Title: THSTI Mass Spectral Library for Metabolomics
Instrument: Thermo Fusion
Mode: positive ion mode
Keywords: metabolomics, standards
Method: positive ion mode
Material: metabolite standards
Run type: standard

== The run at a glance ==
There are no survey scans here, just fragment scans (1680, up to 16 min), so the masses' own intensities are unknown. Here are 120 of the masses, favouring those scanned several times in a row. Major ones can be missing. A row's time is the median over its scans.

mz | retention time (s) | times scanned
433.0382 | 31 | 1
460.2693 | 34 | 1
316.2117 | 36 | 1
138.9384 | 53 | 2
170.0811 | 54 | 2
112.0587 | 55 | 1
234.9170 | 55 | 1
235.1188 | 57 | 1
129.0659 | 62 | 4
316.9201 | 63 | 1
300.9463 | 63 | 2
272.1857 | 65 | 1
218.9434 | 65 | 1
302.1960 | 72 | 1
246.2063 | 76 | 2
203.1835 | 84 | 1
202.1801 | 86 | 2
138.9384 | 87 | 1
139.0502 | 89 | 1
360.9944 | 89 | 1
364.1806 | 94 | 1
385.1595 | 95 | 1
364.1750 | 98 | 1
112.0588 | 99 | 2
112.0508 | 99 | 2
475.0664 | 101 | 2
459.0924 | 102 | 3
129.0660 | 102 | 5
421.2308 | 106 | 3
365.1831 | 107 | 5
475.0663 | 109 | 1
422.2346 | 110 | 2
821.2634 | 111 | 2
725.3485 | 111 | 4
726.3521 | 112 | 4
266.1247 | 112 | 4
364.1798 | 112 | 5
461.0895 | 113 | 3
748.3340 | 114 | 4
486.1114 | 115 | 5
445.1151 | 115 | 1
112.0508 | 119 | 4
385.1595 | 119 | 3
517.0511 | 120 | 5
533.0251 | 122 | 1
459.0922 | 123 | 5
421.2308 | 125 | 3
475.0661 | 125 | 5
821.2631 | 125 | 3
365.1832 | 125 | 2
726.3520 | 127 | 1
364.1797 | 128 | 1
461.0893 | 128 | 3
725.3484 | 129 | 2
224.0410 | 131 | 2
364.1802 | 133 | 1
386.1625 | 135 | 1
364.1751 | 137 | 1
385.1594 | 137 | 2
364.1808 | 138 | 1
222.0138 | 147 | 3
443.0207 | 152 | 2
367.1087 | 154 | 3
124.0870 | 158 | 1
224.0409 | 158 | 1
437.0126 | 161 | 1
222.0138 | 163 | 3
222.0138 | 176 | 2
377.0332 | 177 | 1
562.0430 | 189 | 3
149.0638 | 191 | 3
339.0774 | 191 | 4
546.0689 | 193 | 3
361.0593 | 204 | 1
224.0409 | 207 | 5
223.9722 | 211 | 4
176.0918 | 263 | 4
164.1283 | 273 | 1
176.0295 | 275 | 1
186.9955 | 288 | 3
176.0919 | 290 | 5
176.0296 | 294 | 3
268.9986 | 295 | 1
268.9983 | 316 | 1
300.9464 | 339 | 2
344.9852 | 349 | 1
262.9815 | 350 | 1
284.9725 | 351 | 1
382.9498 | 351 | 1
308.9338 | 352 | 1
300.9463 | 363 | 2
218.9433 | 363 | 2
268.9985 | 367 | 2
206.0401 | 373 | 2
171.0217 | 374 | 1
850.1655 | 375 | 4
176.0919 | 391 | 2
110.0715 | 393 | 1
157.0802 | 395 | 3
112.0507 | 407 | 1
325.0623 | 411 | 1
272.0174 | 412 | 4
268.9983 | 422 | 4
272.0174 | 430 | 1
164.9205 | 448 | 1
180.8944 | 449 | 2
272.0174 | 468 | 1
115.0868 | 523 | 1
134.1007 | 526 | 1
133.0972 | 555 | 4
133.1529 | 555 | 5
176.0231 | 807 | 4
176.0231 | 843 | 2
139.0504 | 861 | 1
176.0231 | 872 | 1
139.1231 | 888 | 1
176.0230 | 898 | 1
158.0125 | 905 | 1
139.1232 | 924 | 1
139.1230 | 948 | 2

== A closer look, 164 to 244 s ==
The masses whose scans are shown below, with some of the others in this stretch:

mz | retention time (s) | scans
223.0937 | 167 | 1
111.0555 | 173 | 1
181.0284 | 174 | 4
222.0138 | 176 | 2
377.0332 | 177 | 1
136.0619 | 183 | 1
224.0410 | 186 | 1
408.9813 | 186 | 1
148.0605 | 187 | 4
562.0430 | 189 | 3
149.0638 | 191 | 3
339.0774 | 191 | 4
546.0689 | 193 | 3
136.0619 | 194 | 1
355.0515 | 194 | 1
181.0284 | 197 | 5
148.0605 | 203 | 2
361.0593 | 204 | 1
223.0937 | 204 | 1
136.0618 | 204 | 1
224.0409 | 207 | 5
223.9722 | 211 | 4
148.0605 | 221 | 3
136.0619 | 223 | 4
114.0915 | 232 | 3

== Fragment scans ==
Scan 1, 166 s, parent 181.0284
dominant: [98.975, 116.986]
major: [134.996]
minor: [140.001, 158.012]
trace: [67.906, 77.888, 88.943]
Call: Probably not a sample metabolite as such: calcium adduct ion, CaC6H9N2O2+. Confidence 0.89.

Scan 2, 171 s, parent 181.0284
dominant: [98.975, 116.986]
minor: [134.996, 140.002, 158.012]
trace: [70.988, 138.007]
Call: Probably not a sample metabolite as such: calcium adduct ion, CaC6H9N2O2+. Confidence 0.89.

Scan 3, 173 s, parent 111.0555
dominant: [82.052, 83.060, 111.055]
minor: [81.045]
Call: Ion C5H7N2O+, likely [M+H]+ of C5H6N2O; structure open. Confidence 1.00. Likely class: Azoles.
Fragment ions: 81.045 C4H5N2+ (CH2O lost) | 83.060 C4H7N2+ (CO lost) | 111.055 precursor
Ranked candidates for C5H6N2O [M+H]+: Imidazole-4-acetaldehyde, O=CCc1c[nH]cn1 0.54 | none of these 0.46

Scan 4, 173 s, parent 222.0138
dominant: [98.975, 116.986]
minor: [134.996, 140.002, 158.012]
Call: Probably not a sample metabolite as such: calcium adduct ion, CaC8H10N2OS+. Confidence 0.56.

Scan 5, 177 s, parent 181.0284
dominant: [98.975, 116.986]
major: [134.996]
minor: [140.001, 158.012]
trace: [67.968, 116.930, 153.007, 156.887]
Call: Probably not a sample metabolite as such: calcium adduct ion, CaC6H9N2O2+. Confidence 0.89.

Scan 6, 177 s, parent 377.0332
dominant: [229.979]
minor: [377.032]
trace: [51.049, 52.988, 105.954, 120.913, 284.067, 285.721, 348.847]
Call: Likely inorganic or metal-containing ion. Confidence 0.65.

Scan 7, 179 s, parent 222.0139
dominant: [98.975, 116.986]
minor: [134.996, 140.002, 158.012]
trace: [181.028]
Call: Probably not a sample metabolite as such: calcium adduct ion, CaC8H10N2OS+. Confidence 0.56.

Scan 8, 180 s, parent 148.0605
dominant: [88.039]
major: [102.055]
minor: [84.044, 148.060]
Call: Ion C5H10NO4+, likely [M+H]+ of C5H9NO4; structure open. Confidence 0.97. Likely class: Carboxylic acids and derivatives.
Fragment ions: 84.044 C4H6NO+ (CH2O2 + H2O lost) | 88.039 C3H6NO2+ (C2H4O2 lost) | 102.055 C4H8NO2+ (CH2O2 lost) | 148.060 precursor
Ranked candidates for C5H9NO4 [M+H]+: glutamic acid, NC(CCC(=O)O)C(=O)O 0.50 | CC(N)(CC(=O)O)C(=O)O 0.08 | 3-Aminopentanedioic acid, NC(CC(=O)O)CC(=O)O 0.07 | N-methyl-d-aspartic acid, CNC(CC(=O)O)C(=O)O 0.03 | none of these 0.32

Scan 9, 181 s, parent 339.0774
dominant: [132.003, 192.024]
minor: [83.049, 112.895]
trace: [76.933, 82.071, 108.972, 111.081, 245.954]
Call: Low-mass fragments fit 83.049 C5H7O+. Tentative formulas, best first: C16H14F3N2OS+ 0.08. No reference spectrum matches.

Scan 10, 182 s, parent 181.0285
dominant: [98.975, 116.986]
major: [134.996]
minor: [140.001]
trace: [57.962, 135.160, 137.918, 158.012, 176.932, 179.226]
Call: Probably not a sample metabolite as such: calcium adduct ion, CaC6H9N2O2+. Confidence 0.89.

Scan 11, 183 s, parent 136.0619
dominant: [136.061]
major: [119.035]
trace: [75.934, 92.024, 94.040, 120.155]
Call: The ion is C5H6N5+. Confidence 1.00. Likely class: Imidazopyrimidines.
Fragment ions: 92.024 C4H2N3+ (CH4N2 lost) | 94.040 C4H4N3+ (CH2N2 lost) | 119.035 C5H3N4+ (NH3 lost) | 136.061 precursor

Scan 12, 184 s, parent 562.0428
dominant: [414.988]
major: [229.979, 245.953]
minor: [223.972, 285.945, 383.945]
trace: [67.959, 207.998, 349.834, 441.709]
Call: Likely inorganic or metal-containing ion. Confidence 0.80.

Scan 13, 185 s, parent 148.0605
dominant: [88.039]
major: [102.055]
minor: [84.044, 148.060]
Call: Ion C5H10NO4+, likely [M+H]+ of C5H9NO4; structure open. Confidence 0.97.
Fragment ions: 84.044 C4H6NO+ (CH2O2 + H2O lost) | 88.039 C3H6NO2+ (C2H4O2 lost) | 102.055 C4H8NO2+ (CH2O2 lost) | 148.060 precursor
Ranked candidates for C5H9NO4 [M+H]+: glutamic acid, NC(CCC(=O)O)C(=O)O 0.50 | CC(N)(CC(=O)O)C(=O)O 0.08 | 3-Aminopentanedioic acid, NC(CC(=O)O)CC(=O)O 0.07 | N-methyl-d-aspartic acid, CNC(CC(=O)O)C(=O)O 0.03 | none of these 0.32

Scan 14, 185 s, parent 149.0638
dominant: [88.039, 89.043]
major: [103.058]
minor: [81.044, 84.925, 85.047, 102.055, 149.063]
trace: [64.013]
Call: The ion is C5H10NO4+. The selected precursor is its M+1 isotope peak.

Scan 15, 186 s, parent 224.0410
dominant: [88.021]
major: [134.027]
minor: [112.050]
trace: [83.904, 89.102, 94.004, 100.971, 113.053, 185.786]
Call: Ion C7H14NO3S2+, likely [M+H]+ of C7H13NO3S2; structure open. Confidence 0.82. Likely class: Carboxylic acids and derivatives.
Fragment ions: 88.021 C3H6NS+ | 134.027 C4H8NO2S+ (C3H6OS lost)

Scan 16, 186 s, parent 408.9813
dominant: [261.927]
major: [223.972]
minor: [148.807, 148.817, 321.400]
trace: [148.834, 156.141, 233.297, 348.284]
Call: Likely inorganic or metal-containing ion. Confidence 0.65.

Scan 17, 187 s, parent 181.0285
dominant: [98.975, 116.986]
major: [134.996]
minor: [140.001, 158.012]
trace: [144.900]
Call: Probably not a sample metabolite as such: calcium adduct ion, CaC6H9N2O2+. Confidence 0.89.

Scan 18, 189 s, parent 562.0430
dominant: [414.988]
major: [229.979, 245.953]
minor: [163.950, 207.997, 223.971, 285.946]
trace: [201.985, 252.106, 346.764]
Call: Likely inorganic or metal-containing ion. Confidence 0.80.

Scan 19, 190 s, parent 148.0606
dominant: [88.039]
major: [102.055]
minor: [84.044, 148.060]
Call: Ion C5H10NO4+, likely [M+H]+ of C5H9NO4; structure open. Confidence 0.97. Likely class: Carboxylic acids and derivatives.
Fragment ions: 84.044 C4H6NO+ (CH2O2 + H2O lost) | 88.039 C3H6NO2+ (C2H4O2 lost) | 102.055 C4H8NO2+ (CH2O2 lost) | 148.060 precursor
Ranked candidates for C5H9NO4 [M+H]+: glutamic acid, NC(CCC(=O)O)C(=O)O 0.50 | CC(N)(CC(=O)O)C(=O)O 0.08 | 3-Aminopentanedioic acid, NC(CC(=O)O)CC(=O)O 0.07 | N-methyl-d-aspartic acid, CNC(CC(=O)O)C(=O)O 0.03 | none of these 0.32

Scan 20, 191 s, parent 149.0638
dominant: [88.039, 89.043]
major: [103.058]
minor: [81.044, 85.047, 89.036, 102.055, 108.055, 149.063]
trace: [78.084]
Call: The ion is C5H10NO4+. The selected precursor is its M+1 isotope peak.

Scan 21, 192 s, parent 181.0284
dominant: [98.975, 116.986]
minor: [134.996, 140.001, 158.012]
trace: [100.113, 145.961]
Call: Probably not a sample metabolite as such: calcium adduct ion, CaC6H9N2O2+. Confidence 0.89.

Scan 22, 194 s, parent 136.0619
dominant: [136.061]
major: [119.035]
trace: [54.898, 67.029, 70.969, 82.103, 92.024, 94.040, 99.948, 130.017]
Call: The ion is C5H6N5+. Confidence 1.00.
Fragment ions: 67.029 C3H3N2+ (C2H3N3 lost) | 92.024 C4H2N3+ (CH4N2 lost) | 94.040 C4H4N3+ (CH2N2 lost) | 119.035 C5H3N4+ (NH3 lost) | 136.061 precursor

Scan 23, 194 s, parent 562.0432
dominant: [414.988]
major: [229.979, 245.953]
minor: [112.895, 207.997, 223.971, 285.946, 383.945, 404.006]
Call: Likely inorganic or metal-containing ion. Confidence 0.80.

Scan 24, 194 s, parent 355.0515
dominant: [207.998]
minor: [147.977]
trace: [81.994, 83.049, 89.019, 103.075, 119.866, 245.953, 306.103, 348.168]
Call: Ion C15H16ClN2O4S+, likely [M+H]+ of C15H15ClN2O4S; structure open. Confidence 0.94.
Fragment ions: 207.998 C10H7ClNS+

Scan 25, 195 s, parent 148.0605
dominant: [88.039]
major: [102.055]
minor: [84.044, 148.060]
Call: Ion C5H10NO4+, likely [M+H]+ of C5H9NO4; structure open. Confidence 0.97. Likely class: Carboxylic acids and derivatives.
Fragment ions: 84.044 C4H6NO+ (CH2O2 + H2O lost) | 88.039 C3H6NO2+ (C2H4O2 lost) | 102.055 C4H8NO2+ (CH2O2 lost) | 148.060 precursor
Ranked candidates for C5H9NO4 [M+H]+: glutamic acid, NC(CCC(=O)O)C(=O)O 0.50 | CC(N)(CC(=O)O)C(=O)O 0.08 | 3-Aminopentanedioic acid, NC(CC(=O)O)CC(=O)O 0.07 | N-methyl-d-aspartic acid, CNC(CC(=O)O)C(=O)O 0.03 | none of these 0.32

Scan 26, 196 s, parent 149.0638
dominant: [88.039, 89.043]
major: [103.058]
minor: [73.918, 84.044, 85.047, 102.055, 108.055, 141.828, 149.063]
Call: The ion is C5H10NO4+. The selected precursor is its M+1 isotope peak.

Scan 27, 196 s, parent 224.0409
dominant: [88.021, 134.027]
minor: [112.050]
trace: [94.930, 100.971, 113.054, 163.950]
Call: Ion C7H14NO3S2+, likely [M+H]+ of C7H13NO3S2; structure open. Confidence 0.82. Likely class: Carboxylic acids and derivatives.
Fragment ions: 88.021 C3H6NS+ | 134.027 C4H8NO2S+ (C3H6OS lost)

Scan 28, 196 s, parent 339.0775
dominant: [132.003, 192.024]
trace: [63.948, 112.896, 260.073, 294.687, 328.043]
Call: Tentative formulas, best first: C16H16N2NaO3S+ 0.10. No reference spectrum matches.

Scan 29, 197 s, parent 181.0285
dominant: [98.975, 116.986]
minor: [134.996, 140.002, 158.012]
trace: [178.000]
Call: Probably not a sample metabolite as such: calcium adduct ion, CaC6H9N2O2+. Confidence 0.89.

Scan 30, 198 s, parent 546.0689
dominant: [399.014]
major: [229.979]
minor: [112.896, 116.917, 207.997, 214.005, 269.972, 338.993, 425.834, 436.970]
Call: No confident formula. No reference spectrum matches.

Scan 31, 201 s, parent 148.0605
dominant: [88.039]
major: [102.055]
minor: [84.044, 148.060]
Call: Ion C5H10NO4+, likely [M+H]+ of C5H9NO4; structure open. Confidence 0.97. Likely class: Carboxylic acids and derivatives.
Fragment ions: 84.044 C4H6NO+ (CH2O2 + H2O lost) | 88.039 C3H6NO2+ (C2H4O2 lost) | 102.055 C4H8NO2+ (CH2O2 lost) | 148.060 precursor
Ranked candidates for C5H9NO4 [M+H]+: glutamic acid, NC(CCC(=O)O)C(=O)O 0.50 | CC(N)(CC(=O)O)C(=O)O 0.08 | 3-Aminopentanedioic acid, NC(CC(=O)O)CC(=O)O 0.07 | N-methyl-d-aspartic acid, CNC(CC(=O)O)C(=O)O 0.03 | none of these 0.32

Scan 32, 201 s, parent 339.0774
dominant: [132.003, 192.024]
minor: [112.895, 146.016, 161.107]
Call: Low-mass fragments fit 161.107 C10H13N2+. Tentative formulas, best first: C16H16N2NaO3S+ 0.09. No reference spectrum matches.

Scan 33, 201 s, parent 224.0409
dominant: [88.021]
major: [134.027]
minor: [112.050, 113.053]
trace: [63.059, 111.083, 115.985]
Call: Ion C7H14NO3S2+, likely [M+H]+ of C7H13NO3S2; structure open. Confidence 0.82. Likely class: Carboxylic acids and derivatives.
Fragment ions: 88.021 C3H6NS+ | 134.027 C4H8NO2S+ (C3H6OS lost)

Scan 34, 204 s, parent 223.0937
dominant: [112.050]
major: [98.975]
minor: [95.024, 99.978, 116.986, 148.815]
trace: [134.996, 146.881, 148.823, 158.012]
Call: The ion is C8H11N6O2+. Confidence 0.98. Likely class: Diazines.
Fragment ions: 95.024 C4H3N2O+ | 112.050 C4H6N3O+

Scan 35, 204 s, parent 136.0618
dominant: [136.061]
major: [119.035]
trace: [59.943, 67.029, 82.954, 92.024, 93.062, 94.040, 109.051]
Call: Neutral formula C5H5N5 ([M+H]+); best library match Adenine, SMILES n1cnc(N)c2nc[nH]c12. Class: Organoheterocyclic compounds / Imidazopyrimidines.
Fragment ions: 67.029 C3H3N2+ (C2H3N3 lost) | 92.024 C4H2N3+ (CH4N2 lost) | 94.040 C4H4N3+ (CH2N2 lost) | 109.051 C4H5N4+ (HCN lost) | 119.035 C5H3N4+ (NH3 lost) | 136.061 precursor

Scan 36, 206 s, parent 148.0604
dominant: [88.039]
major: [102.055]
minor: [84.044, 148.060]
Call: Ion C5H10NO4+, likely [M+H]+ of C5H9NO4; structure open. Confidence 0.97. Likely class: Carboxylic acids and derivatives.
Fragment ions: 84.044 C4H6NO+ (CH2O2 + H2O lost) | 88.039 C3H6NO2+ (C2H4O2 lost) | 102.055 C4H8NO2+ (CH2O2 lost) | 148.060 precursor
Ranked candidates for C5H9NO4 [M+H]+: glutamic acid, NC(CCC(=O)O)C(=O)O 0.50 | CC(N)(CC(=O)O)C(=O)O 0.08 | 3-Aminopentanedioic acid, NC(CC(=O)O)CC(=O)O 0.07 | N-methyl-d-aspartic acid, CNC(CC(=O)O)C(=O)O 0.03 | none of these 0.32

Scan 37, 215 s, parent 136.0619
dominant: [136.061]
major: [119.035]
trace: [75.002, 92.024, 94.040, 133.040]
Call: The ion is C5H6N5+. Confidence 1.00. Likely class: Imidazopyrimidines.
Fragment ions: 92.024 C4H2N3+ (CH4N2 lost) | 94.040 C4H4N3+ (CH2N2 lost) | 119.035 C5H3N4+ (NH3 lost) | 136.061 precursor

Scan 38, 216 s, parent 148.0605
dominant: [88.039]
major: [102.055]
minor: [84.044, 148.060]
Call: Tentatively glutamic acid, NC(CCC(=O)O)C(=O)O (C5H9NO4, [M+H]+). Confidence 0.50. Likely class: Carboxylic acids and derivatives.
Fragment ions: 84.044 C4H6NO+ (CH2O2 + H2O lost) | 88.039 C3H6NO2+ (C2H4O2 lost) | 102.055 C4H8NO2+ (CH2O2 lost) | 148.060 precursor
Ranked candidates for C5H9NO4 [M+H]+: glutamic acid, NC(CCC(=O)O)C(=O)O 0.50 | CC(N)(CC(=O)O)C(=O)O 0.08 | 3-Aminopentanedioic acid, NC(CC(=O)O)CC(=O)O 0.07 | N-methyl-d-aspartic acid, CNC(CC(=O)O)C(=O)O 0.03 | none of these 0.32

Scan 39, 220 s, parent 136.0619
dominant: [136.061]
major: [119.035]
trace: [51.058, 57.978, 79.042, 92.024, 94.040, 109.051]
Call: The ion is C5H6N5+. Confidence 1.00. Likely class: Imidazopyrimidines.
Fragment ions: 92.024 C4H2N3+ (CH4N2 lost) | 94.040 C4H4N3+ (CH2N2 lost) | 109.051 C4H5N4+ (HCN lost) | 119.035 C5H3N4+ (NH3 lost) | 136.061 precursor

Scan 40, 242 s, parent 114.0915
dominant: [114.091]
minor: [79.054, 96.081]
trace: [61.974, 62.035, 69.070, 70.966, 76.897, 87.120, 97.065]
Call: Tentatively Caprolactam, OC1=NCCCCC1 or a related isomer (C6H11NO, [M+H]+). Confidence 0.54.
Fragment ions: 69.070 C5H9+ (CH3NO lost) | 79.054 C6H7+ (H2O + NH3 lost) | 96.081 C6H10N+ (H2O lost) | 97.065 C6H9O+ (NH3 lost) | 114.091 precursor
Ranked candidates for C6H11NO [M+H]+: Caprolactam, OC1=NCCCCC1 0.30 | 2-iminocyclohexan-1-ol, N=C1CCCCC1O 0.06 | 4-aminocyclohex-3-en-1-ol, NC1=CCC(O)CC1 0.05 | Cyclohexanone oxime, ON=C1CCCCC1 0.05 | none of these 0.54

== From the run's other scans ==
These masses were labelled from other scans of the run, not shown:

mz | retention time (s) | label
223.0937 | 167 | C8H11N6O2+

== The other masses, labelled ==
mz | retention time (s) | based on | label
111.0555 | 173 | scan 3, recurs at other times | probably C5H6N2O [M+H]+ (perhaps background, or a peak's tail)
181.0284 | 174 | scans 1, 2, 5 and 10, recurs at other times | probably a calcium adduct ion (perhaps background, or a peak's tail)
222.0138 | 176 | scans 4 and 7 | probably a calcium adduct ion
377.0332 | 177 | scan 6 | probably an inorganic or metal-containing ion
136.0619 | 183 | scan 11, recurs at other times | C5H6N5+ (perhaps background, or a peak's tail)
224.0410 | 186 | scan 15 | probably C7H13NO3S2 [M+H]+
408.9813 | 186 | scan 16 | probably an inorganic or metal-containing ion
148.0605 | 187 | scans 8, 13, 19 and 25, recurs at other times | probably C5H9NO4 [M+H]+ (perhaps background, or a peak's tail)
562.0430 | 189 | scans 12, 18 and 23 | probably an inorganic or metal-containing ion
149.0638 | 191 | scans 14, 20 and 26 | perhaps an isotope peak of C5H10NO4+
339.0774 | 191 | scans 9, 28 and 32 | unknown
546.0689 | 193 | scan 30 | unknown
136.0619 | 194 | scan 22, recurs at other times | C5H6N5+ (perhaps background, or a peak's tail)
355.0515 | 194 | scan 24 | probably C15H15ClN2O4S [M+H]+
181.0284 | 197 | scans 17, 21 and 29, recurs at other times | probably a calcium adduct ion (perhaps background, or a peak's tail)
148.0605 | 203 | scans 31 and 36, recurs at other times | probably C5H9NO4 [M+H]+ (perhaps background, or a peak's tail)
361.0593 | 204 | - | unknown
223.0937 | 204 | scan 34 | C8H11N6O2+
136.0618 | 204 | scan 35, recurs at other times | putatively Adenine, C5H5N5 [M+H]+ (perhaps background, or a peak's tail)
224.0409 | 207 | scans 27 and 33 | probably C7H13NO3S2 [M+H]+
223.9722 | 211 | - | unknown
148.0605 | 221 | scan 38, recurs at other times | tentatively glutamic acid, C5H9NO4 [M+H]+ (perhaps background, or a peak's tail)
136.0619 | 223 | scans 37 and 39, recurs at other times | C5H6N5+ (perhaps background, or a peak's tail)
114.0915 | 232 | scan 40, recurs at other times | tentatively Caprolactam or an isomer, C6H11NO [M+H]+, usually a lab contaminant (perhaps background, or a peak's tail)